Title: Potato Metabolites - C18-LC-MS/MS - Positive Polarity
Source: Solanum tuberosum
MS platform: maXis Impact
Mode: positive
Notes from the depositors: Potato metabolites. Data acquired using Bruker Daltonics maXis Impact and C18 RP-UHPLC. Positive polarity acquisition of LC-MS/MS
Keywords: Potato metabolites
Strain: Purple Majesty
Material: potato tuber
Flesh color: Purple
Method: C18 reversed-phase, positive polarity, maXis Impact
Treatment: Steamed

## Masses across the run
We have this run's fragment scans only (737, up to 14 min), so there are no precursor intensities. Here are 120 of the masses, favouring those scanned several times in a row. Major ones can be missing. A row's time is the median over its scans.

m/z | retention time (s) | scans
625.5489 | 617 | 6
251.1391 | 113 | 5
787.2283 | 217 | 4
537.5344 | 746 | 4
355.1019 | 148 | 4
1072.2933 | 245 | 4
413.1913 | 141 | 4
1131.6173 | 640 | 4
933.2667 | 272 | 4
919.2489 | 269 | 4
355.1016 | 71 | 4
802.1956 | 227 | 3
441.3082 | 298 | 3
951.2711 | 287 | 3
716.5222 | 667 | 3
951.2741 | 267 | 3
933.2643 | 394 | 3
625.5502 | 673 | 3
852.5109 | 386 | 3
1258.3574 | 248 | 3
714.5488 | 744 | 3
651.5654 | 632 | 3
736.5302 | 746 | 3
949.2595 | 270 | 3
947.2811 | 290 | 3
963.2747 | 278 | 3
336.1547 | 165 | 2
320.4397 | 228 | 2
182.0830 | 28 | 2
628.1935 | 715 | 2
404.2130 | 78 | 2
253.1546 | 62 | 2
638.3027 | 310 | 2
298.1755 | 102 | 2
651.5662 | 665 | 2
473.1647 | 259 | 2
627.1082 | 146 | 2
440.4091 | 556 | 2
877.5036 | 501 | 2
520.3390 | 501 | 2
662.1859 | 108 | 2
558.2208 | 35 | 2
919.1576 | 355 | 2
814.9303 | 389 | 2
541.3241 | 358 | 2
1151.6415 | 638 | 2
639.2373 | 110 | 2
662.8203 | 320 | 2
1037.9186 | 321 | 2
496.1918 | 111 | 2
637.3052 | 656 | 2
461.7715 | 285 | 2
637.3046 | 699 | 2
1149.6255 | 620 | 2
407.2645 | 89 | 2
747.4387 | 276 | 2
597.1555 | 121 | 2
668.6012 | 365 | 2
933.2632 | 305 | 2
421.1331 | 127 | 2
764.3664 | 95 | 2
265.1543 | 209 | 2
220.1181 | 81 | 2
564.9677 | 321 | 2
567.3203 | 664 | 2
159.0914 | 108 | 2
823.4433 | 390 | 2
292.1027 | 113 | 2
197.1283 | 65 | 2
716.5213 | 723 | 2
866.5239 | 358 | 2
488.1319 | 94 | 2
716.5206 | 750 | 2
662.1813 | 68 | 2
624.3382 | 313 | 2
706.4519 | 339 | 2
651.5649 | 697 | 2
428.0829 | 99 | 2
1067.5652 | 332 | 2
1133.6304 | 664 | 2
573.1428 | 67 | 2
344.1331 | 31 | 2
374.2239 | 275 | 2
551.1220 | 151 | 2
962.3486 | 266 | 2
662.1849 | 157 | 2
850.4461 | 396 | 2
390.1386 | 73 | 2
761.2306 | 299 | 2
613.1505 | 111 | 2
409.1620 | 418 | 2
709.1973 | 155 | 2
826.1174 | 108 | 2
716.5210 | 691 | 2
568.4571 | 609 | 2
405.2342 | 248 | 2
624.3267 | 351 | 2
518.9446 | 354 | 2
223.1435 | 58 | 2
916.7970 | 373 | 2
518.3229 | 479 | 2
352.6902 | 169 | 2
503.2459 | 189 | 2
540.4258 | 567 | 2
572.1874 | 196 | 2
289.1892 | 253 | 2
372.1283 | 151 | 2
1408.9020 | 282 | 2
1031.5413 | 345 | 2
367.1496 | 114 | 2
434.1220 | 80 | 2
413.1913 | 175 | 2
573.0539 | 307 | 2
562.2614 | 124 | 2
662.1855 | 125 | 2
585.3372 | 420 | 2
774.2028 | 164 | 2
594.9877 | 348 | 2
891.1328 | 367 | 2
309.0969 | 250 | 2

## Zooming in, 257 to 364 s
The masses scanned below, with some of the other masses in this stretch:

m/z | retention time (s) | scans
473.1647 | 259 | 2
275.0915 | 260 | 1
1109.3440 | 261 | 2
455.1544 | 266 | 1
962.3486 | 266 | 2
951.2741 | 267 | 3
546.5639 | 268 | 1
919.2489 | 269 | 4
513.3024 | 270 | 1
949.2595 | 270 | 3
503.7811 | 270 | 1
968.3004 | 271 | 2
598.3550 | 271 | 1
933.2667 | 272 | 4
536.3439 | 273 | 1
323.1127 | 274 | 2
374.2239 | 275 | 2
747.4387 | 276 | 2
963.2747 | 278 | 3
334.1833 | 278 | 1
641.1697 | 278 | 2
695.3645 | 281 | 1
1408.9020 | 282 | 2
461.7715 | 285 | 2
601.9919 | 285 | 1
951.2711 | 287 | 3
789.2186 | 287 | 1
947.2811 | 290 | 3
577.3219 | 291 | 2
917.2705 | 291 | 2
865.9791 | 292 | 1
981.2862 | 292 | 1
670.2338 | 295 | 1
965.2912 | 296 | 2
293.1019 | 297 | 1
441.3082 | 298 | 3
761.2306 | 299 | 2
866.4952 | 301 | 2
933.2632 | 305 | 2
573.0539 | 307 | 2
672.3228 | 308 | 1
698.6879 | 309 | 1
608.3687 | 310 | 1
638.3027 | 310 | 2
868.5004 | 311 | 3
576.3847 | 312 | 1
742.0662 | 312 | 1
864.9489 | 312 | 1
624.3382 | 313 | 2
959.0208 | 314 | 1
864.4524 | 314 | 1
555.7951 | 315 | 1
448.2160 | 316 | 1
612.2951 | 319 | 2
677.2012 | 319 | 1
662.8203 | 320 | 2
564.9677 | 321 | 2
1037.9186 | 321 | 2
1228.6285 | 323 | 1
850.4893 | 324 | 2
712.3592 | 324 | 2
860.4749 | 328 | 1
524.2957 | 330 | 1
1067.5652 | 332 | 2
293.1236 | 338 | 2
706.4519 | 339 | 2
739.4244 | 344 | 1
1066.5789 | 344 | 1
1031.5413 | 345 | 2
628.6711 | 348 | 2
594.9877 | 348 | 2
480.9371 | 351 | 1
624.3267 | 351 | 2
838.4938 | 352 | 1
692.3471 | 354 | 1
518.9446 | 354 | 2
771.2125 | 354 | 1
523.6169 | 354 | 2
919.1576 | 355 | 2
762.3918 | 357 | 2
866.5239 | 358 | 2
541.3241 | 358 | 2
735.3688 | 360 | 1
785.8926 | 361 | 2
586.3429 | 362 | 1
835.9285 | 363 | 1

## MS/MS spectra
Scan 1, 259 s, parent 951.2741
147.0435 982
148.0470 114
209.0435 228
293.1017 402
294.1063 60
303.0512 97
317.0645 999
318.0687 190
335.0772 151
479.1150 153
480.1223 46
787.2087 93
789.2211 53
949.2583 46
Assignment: Likely formula C43H50O24 ([M+H]+, ion C43H51O24+). Confidence 0.77. Class: Flavonoids.
Peaks:
- 147.0435 = C9H7O2+
- 209.0435 = C10H9O5+
- 293.1017 = C15H17O6+
- 303.0512 = C15H11O7+
- 317.0645 = C16H13O7+
- 335.0772 = C16H15O8+
- 789.2211 = C37H41O19+

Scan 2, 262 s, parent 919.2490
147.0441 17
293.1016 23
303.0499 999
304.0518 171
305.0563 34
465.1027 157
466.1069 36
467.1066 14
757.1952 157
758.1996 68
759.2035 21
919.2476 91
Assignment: Tentatively Delphinidin-3-coumaroyl rutinoside-5-glucoside, CC1OC(OCC2OC(Oc3cc4c(OC5OC(CO)C(O)C(O)C5O)cc(O)cc4[o+]c3-c3cc(O)c(O)c(O)c3)C(O)C(O)C2O)C(O)C(O)C1OC(=O)C=Cc1ccc(O)cc1 or a related isomer (C42H47O23, [M]+). Confidence 0.54. Class: Flavonoids.
Peaks:
- 303.0499 = C15H11O7+
- 465.1027 = C21H21O12+
- 757.1952 = C36H37O18+
- 919.2476 = C42H47O23+ precursor

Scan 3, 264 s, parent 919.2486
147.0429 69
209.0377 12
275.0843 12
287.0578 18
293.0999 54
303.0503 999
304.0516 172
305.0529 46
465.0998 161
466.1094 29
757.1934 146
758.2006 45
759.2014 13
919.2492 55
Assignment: Tentatively Delphinidin-3-coumaroyl rutinoside-5-glucoside, CC1OC(OCC2OC(Oc3cc4c(OC5OC(CO)C(O)C(O)C5O)cc(O)cc4[o+]c3-c3cc(O)c(O)c(O)c3)C(O)C(O)C2O)C(O)C(O)C1OC(=O)C=Cc1ccc(O)cc1 or a related isomer (C42H47O23, [M]+). Confidence 0.53. Class: Flavonoids.
Peaks:
- 147.0429 = C9H7O2+
- 303.0503 = C15H11O7+
- 465.0998 = C21H21O12+
- 757.1934 = C36H37O18+
- 919.2492 = C42H47O23+ precursor

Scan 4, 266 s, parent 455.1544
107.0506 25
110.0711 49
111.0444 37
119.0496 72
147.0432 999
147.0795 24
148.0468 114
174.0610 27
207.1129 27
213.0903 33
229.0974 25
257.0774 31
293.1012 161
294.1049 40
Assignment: Tentative composition C21H27O11+. Confidence 0.86.
Peaks:
- 119.0496 = C8H7O+
- 147.0432 = C9H7O2+
- 293.1012 = C15H17O6+
Ranked candidates for C21H26O11 [M+H]+:
- O=C(C=Cc1ccc(O)cc1)OC1C(O)C=CC(OC2OC(CO)C(O)C(O)C2O)C1O (in silico) (0.13)
- none of these (0.87)

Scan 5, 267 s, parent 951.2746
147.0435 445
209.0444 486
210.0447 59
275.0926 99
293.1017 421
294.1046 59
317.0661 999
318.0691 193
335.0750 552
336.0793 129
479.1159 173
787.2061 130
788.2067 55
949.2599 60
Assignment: Tentative composition C43H51O24+. Confidence 0.51.
Peaks:
- 147.0435 = C9H7O2+
- 209.0444 = C10H9O5+
- 275.0926 = C15H15O5+
- 293.1017 = C15H17O6+
- 317.0661 = C16H13O7+
- 335.0750 = C16H15O8+
- 479.1159 = C22H23O12+
- 787.2061 = C37H39O19+

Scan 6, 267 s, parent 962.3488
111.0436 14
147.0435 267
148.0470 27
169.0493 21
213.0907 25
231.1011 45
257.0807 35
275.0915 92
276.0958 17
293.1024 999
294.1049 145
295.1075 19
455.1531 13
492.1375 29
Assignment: Tentative composition C42H60NO24+. Confidence 0.51.
Peaks:
- 147.0435 = C9H7O2+
- 231.1011 = C14H15O3+
- 275.0915 = C15H15O5+
- 293.1024 = C15H17O6+

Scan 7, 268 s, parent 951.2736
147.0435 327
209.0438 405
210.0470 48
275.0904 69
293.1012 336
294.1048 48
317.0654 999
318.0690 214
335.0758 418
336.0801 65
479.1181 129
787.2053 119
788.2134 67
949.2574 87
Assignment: Likely formula C43H50O24 ([M+H]+, ion C43H51O24+). Confidence 0.78. Class: Flavonoids.
Peaks:
- 147.0435 = C9H7O2+
- 209.0438 = C10H9O5+
- 275.0904 = C15H15O5+
- 293.1012 = C15H17O6+
- 317.0654 = C16H13O7+
- 335.0758 = C16H15O8+
- 479.1181 = C22H23O12+
- 787.2053 = C37H39O19+

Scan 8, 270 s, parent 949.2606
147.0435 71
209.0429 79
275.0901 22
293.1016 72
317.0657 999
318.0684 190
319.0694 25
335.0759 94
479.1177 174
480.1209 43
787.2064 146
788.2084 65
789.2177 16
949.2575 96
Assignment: Tentatively COc1cc(-c2[o+]c3cc(O)cc(OC4OC(CO)C(O)C(O)C4O)c3cc2OC2OC(COC3OC(C)C(OC(=O)C=Cc4ccc(O)c(O)c4)C(O)C3O)C(O)C(O)C2O)cc(O)c1O or a related isomer (C43H49O24, [M]+). Confidence 0.53. Class: Flavonoids.
Peaks:
- 147.0435 = C9H7O2+
- 293.1016 = C15H17O6+
- 317.0657 = C16H13O7+
- 335.0759 = C16H15O8+
- 479.1177 = C22H23O12+
- 787.2064 = C37H39O19+
- 949.2575 = C43H49O24+ precursor
Ranked candidates for C43H49O24 [M]+:
- COc1cc(-c2[o+]c3cc(O)cc(OC4OC(CO)C(O)C(O)C4O)c3cc2OC2OC(COC3OC(C)C(OC(=O)C=Cc4ccc(O)c(O)c4)C(O)C3O)C(O)C(O)C2O)cc(O)c1O (0.38)
- COc1cc(-c2[o+]c3cc(O)cc(OC4OC(CO)C(O)C(O)C4O)c3cc2OC2OC(COC3OC(C)C(O)C(O)C3O)C(O)C(OC(=O)C=Cc3ccc(O)c(O)c3)C2O)cc(O)c1O (0.06)
- none of these (0.56)

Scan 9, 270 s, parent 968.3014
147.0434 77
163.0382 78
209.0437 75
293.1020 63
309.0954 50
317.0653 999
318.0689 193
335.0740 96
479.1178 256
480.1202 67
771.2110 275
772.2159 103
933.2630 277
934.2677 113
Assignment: Elutes with scan 1, and the two masses fit one molecule, C43H50O24, as [M+H]+ there and [M+NH4]+ here. The ion is then C43H54NO24+.
Peaks:
- 147.0434 = C9H7O2+
- 163.0382 = C9H7O3+
- 209.0437 = C10H9O5+
- 293.1020 = C15H17O6+
- 309.0954 = C15H17O7+
- 317.0653 = C16H13O7+
- 335.0740 = C16H15O8+
- 479.1178 = C22H23O12+
- 771.2110 = C37H39O18+
- 933.2630 = C43H49O23+ (H2O + NH3 lost)

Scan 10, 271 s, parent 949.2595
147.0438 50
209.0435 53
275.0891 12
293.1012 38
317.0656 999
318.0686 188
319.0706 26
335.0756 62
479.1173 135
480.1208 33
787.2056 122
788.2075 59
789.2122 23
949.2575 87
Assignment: Tentatively COc1cc(-c2[o+]c3cc(O)cc(OC4OC(CO)C(O)C(O)C4O)c3cc2OC2OC(COC3OC(C)C(OC(=O)C=Cc4ccc(O)c(O)c4)C(O)C3O)C(O)C(O)C2O)cc(O)c1O or a related isomer (C43H49O24, [M]+). Confidence 0.53. Class: Flavonoids.
Peaks:
- 147.0438 = C9H7O2+
- 209.0435 = C10H9O5+
- 317.0656 = C16H13O7+
- 335.0756 = C16H15O8+
- 479.1173 = C22H23O12+
- 787.2056 = C37H39O19+
- 949.2575 = C43H49O24+ precursor
Ranked candidates for C43H49O24 [M]+:
- COc1cc(-c2[o+]c3cc(O)cc(OC4OC(CO)C(O)C(O)C4O)c3cc2OC2OC(COC3OC(C)C(OC(=O)C=Cc4ccc(O)c(O)c4)C(O)C3O)C(O)C(O)C2O)cc(O)c1O (0.38)
- COc1cc(-c2[o+]c3cc(O)cc(OC4OC(CO)C(O)C(O)C4O)c3cc2OC2OC(COC3OC(C)C(O)C(O)C3O)C(O)C(OC(=O)C=Cc3ccc(O)c(O)c3)C2O)cc(O)c1O (0.06)
- none of these (0.56)

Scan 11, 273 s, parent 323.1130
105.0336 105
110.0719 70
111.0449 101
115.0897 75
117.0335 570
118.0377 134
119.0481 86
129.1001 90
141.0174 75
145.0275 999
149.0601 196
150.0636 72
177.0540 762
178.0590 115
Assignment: Likely formula C16H18O7 ([M+H]+, ion C16H19O7+). Confidence 0.82. Class: Cinnamic acids and derivatives.
Peaks:
- 105.0336 = C7H5O+
- 117.0335 = C8H5O+
- 119.0481 = C8H7O+
- 141.0174 = C6H5O4+
- 145.0275 = C9H5O2+
- 149.0601 = C9H9O2+
- 177.0540 = C10H9O3+

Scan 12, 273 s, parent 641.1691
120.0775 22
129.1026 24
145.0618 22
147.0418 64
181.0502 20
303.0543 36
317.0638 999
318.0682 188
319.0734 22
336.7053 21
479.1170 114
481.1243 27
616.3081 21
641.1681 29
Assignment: Composition C28H33O17+; not identified further. Confidence 1.00.
Peaks:
- 317.0638 = C16H13O7+
- 479.1170 = C22H23O12+
- 641.1681 = C28H33O17+ precursor

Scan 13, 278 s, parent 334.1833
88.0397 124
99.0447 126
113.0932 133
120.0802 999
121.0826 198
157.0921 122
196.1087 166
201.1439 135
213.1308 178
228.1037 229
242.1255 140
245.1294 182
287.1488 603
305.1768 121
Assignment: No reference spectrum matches. Formula: undetermined. Low-mass fragments fit 120.0802 C8H10N+, 99.0447 C5H7O2+, 88.0397 C3H6NO2+. Possible markers: 120.0802 (phenylalanine immonium).

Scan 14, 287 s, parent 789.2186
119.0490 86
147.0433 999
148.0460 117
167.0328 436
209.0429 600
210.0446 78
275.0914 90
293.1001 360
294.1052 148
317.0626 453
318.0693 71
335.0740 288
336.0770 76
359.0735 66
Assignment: Likely formula C37H40O19 ([M+H]+, ion C37H41O19+). Confidence 0.97. Class: Flavonoids.
Peaks:
- 119.0490 = C8H7O+
- 147.0433 = C9H7O2+
- 167.0328 = C8H7O4+
- 275.0914 = C15H15O5+
- 293.1001 = C15H17O6+
- 335.0740 = C16H15O8+

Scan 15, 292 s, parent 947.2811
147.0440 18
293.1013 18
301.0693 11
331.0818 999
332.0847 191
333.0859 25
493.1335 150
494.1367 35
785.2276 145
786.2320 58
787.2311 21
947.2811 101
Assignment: Composition C44H51O23+; not identified further. Confidence 0.99. Class: Flavonoids.
Peaks:
- 331.0818 = C17H15O7+
- 493.1335 = C23H25O12+
- 785.2276 = C38H41O18+
- 947.2811 = C44H51O23+ precursor

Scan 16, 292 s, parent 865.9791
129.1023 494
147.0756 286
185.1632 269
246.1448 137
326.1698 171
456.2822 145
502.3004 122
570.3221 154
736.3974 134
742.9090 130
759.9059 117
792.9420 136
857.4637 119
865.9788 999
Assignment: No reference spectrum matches. Formula: undetermined. Low-mass fragments fit 147.0756 C5H11N2O3+, 129.1023 C6H13N2O+.

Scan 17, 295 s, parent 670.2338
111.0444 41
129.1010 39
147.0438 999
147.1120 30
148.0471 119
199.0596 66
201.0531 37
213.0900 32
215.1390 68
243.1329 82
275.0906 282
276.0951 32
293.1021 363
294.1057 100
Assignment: Likely formula C30H36O16 ([M+NH4]+, ion C30H40NO16+). Confidence 0.97.
Peaks:
- 111.0444 = C6H7O2+
- 147.0438 = C9H7O2+
- 199.0596 = C9H11O5+
- 275.0906 = C15H15O5+
- 293.1021 = C15H17O6+

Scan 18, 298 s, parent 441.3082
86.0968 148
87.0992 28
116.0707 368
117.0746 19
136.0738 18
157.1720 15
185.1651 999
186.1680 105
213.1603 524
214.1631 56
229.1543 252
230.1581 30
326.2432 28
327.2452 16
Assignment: Likely formula C22H40N4O5 ([M+H]+, ion C22H41N4O5+). Confidence 1.00.
Peaks:
- 86.0968 = C5H12N+
- 116.0707 = C5H10NO2+
- 185.1651 = C10H21N2O+
- 213.1603 = C11H21N2O2+
- 229.1543 = C11H21N2O3+

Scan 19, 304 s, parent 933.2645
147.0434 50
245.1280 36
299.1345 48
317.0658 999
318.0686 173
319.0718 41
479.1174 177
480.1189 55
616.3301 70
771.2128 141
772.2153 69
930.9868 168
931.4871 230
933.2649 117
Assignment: Tentative: Petunidin-3-coumaroyl rutinoside-5-glucoside (C43H49O23, [M]+), COc1cc(-c2[o+]c3cc(O)cc(OC4OC(CO)C(O)C(O)C4O)c3cc2OC2OC(COC3OC(C)C(OC(=O)C=Cc4ccc(O)cc4)C(O)C3O)C(O)C(O)C2O)cc(O)c1O, or a close isomer.
Peaks:
- 317.0658 = C16H13O7+
- 479.1174 = C22H23O12+
- 771.2128 = C37H39O18+
- 933.2649 = C43H49O23+ precursor

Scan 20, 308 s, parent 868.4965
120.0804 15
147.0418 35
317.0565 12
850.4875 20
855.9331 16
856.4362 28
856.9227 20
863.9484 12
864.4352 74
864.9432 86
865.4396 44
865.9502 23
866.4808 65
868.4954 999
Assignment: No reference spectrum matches. Formula: undetermined. Neutral losses: H2O to 850.4875. Low-mass fragments fit 120.0804 C8H10N+. Possible markers: 120.0804 (phenylalanine immonium).

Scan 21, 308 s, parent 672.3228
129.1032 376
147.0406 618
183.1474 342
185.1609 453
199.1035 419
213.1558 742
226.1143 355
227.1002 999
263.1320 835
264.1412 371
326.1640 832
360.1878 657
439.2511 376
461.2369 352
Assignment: Ion C35H40F2N9O3+; neutral C35H39F2N9O3, RDBE 20; structure open.
Peaks:
- 199.1035 = C10H13F2N2+
- 226.1143 = C11H14F2N3+
- 263.1320 = C10H17F2N4O2+
- 264.1412 = C12H20F2NO3+

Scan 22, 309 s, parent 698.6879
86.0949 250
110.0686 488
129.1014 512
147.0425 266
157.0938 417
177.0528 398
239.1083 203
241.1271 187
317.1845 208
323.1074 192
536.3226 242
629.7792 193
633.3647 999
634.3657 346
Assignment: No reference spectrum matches. Formula: undetermined.

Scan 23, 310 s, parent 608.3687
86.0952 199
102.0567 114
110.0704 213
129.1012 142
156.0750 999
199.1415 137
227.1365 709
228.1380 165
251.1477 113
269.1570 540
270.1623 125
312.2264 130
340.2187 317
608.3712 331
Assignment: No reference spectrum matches. Formula: undetermined. Low-mass fragments fit 110.0704 C5H8N3+. Possible markers: 110.0704 (histidine immonium).

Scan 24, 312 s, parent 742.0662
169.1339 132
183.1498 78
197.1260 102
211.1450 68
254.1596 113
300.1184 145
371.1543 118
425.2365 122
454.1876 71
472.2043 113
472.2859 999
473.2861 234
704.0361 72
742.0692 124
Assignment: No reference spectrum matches. Formula: undetermined. Low-mass fragments fit 169.1339 C9H17N2O+.

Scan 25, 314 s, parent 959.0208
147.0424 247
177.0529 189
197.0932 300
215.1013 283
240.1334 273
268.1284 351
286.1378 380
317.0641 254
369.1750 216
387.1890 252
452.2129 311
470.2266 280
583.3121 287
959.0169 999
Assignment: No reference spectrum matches. Formula: undetermined.

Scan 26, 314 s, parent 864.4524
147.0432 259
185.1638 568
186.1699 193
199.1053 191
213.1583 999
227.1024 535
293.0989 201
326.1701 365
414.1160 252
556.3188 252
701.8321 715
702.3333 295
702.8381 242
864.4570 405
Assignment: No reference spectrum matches. Formula: undetermined.

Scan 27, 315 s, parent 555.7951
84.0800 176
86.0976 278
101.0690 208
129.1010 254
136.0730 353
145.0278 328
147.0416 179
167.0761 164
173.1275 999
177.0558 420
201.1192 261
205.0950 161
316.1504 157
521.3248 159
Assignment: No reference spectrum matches. Formula: undetermined. Low-mass fragments fit 84.0800 C5H10N+. Possible markers: 84.0800 (lysine or pipecolate immonium).

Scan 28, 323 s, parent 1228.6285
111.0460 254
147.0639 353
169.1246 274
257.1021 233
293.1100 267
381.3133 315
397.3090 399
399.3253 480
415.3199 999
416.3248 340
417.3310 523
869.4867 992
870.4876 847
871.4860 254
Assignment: Composition C57H98NO27+; not identified further. Confidence 0.93. Class: Steroids and steroid derivatives.
Peaks:
- 257.1021 = C12H17O6+
- 381.3133 = C27H41O+
- 397.3090 = C27H41O2+
- 399.3253 = C27H43O2+
- 415.3199 = C27H43O3+
- 869.4867 = C45H73O16+
- 871.4860 = C41H75O19+

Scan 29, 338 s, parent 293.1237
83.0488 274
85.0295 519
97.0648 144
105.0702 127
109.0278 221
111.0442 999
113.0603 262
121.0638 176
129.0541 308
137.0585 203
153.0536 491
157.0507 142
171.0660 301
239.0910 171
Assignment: Composition C12H21O8+; not identified further. Confidence 1.00.
Peaks:
- 83.0488 = C5H7O+
- 97.0648 = C6H9O+
- 105.0702 = C8H9+
- 109.0278 = C6H5O2+
- 111.0442 = C6H7O2+
- 113.0603 = C6H9O2+
- 121.0638 = C8H9O+
- 129.0541 = C6H9O3+
- 153.0536 = C8H9O3+
- 239.0910 = C12H15O5+ (3 H2O lost)

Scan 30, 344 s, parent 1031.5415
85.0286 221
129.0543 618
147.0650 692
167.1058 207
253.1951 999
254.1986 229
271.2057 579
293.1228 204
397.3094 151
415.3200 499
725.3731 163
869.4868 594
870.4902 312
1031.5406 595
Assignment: Composition C51H83O21+; not identified further. Confidence 1.00. Class: Steroids and steroid derivatives.
Peaks:
- 85.0286 = C4H5O2+
- 129.0543 = C6H9O3+
- 147.0650 = C6H11O4+
- 167.1058 = C10H15O2+
- 253.1951 = C19H25+
- 271.2057 = C19H27O+
- 293.1228 = C12H21O8+
- 397.3094 = C27H41O2+
- 415.3200 = C27H43O3+
- 725.3731 = C37H57O14+
- 869.4868 = C45H73O16+
- 1031.5406 = C51H83O21+ precursor

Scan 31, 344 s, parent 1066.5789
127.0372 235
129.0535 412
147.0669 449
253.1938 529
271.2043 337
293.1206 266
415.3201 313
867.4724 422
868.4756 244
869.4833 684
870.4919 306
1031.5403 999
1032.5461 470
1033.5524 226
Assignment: Composition C51H88NO22+; not identified further. Confidence 1.00. Class: Steroids and steroid derivatives.
Peaks:
- 129.0535 = C6H9O3+
- 253.1938 = C19H25+
- 271.2043 = C19H27O+
- 293.1206 = C22H15N+•
- 415.3201 = C27H43O3+
- 868.4756 = C37H74NO21+
- 870.4919 = C37H76NO21+
- 1031.5403 = C51H83O21+ (H2O + NH3 lost)

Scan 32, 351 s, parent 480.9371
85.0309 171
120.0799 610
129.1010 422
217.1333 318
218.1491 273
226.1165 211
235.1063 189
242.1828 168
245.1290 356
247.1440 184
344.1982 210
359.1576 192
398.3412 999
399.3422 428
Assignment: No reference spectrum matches. Formula: undetermined. Low-mass fragments fit 120.0799 C8H10N+. Possible markers: 120.0799 (phenylalanine immonium).

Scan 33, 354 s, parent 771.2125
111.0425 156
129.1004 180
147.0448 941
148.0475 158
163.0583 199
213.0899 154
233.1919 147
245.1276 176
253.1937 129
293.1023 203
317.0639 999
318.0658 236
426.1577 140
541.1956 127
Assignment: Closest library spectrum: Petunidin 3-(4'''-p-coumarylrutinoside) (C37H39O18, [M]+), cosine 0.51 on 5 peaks; too weak to name it. Formula: undetermined.

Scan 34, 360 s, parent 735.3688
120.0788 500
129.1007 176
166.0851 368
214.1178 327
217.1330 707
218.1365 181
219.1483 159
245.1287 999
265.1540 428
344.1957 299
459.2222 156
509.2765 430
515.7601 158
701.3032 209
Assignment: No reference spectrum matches. Formula: undetermined.

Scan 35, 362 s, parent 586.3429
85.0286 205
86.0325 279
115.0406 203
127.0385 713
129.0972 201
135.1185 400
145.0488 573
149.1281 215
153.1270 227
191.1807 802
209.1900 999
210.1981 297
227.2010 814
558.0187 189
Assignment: Composition C26H52NO13+; not identified further. Confidence 0.99.
Peaks:
- 85.0286 = C4H5O2+
- 127.0385 = C6H7O3+
- 145.0488 = C6H9O4+
- 153.1270 = C10H17O+
- 209.1900 = C14H25O+
- 227.2010 = C14H27O2+

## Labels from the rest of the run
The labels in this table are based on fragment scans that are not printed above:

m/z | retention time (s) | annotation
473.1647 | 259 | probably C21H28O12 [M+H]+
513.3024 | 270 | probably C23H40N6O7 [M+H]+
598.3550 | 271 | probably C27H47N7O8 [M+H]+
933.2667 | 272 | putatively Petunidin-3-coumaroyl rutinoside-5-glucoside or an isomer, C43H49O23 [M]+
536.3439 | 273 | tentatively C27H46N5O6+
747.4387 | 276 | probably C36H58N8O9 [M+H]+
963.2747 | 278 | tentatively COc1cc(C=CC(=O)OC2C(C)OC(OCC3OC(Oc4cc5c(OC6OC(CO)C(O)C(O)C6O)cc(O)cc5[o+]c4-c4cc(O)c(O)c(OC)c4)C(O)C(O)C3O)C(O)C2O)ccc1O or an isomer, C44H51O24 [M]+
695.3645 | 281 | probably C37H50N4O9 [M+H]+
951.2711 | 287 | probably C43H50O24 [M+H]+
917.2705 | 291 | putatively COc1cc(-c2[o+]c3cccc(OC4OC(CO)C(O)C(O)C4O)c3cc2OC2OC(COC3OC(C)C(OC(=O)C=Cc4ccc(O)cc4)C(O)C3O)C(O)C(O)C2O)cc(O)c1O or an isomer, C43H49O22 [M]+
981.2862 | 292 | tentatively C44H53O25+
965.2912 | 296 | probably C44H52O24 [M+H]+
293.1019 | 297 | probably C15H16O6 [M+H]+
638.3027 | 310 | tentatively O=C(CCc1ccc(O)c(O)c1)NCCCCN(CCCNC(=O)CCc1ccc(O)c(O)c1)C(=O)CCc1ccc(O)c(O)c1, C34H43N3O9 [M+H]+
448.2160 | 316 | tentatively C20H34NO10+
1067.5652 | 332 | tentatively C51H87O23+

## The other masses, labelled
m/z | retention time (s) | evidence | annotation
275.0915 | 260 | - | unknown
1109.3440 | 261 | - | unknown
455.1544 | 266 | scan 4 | tentatively C21H27O11+
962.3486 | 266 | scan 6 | tentatively C42H60NO24+
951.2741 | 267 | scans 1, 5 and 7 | probably C43H50O24 [M+H]+
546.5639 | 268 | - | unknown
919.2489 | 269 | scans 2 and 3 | tentatively Delphinidin-3-coumaroyl rutinoside-5-glucoside or an isomer, C42H47O23 [M]+
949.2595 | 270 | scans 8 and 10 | tentatively COc1cc(-c2[o+]c3cc(O)cc(OC4OC(CO)C(O)C(O)C4O)c3cc2OC2OC(COC3OC(C)C(OC(=O)C=Cc4ccc(O)c(O)c4)C(O)C3O)C(O)C(O)C2O)cc(O)c1O or an isomer, C43H49O24 [M]+
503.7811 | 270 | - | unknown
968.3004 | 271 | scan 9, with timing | probably [M+NH4]+ of the molecule that gives 951.2741 (C43H50O24)
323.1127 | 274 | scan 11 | probably C16H18O7 [M+H]+
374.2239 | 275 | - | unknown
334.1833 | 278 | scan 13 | unknown
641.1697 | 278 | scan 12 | C28H33O17+
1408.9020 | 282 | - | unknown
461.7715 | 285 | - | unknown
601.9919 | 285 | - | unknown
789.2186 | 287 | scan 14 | probably C37H40O19 [M+H]+
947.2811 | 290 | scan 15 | C44H51O23+
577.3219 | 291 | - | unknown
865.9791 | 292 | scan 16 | unknown
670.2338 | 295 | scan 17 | probably C30H36O16 [M+NH4]+
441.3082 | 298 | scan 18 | probably C22H40N4O5 [M+H]+
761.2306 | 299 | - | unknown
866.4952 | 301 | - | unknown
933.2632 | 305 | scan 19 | tentatively Petunidin-3-coumaroyl rutinoside-5-glucoside or an isomer, C43H49O23 [M]+
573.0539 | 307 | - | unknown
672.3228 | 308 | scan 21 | C35H40F2N9O3+
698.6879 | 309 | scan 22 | unknown
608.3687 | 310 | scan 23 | unknown
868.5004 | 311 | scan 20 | unknown
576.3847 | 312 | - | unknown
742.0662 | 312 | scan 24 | unknown
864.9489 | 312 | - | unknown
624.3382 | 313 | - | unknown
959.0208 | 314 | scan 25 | unknown
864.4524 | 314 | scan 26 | unknown
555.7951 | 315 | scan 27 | unknown
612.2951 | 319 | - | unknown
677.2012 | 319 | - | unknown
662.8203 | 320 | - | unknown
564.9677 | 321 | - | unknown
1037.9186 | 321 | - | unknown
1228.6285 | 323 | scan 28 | C57H98NO27+
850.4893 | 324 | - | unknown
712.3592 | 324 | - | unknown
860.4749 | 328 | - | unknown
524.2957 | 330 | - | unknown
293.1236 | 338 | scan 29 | C12H21O8+
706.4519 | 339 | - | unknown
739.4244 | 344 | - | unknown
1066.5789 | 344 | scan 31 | C51H88NO22+
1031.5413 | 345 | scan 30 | C51H83O21+
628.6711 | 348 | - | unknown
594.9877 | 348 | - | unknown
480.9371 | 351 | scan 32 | unknown
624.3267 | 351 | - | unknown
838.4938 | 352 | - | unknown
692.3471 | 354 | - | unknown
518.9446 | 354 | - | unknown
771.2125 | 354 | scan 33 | unknown
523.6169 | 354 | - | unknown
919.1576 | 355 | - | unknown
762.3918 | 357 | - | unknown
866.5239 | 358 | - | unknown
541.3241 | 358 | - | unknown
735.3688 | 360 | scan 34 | unknown
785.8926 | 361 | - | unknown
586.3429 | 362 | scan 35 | C26H52NO13+
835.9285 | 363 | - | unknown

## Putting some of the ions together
- At 267 s, 2 masses probably come from one molecule, C43H50O24: 951.2741 [M+H]+ and 968.3004 [M+NH4]+.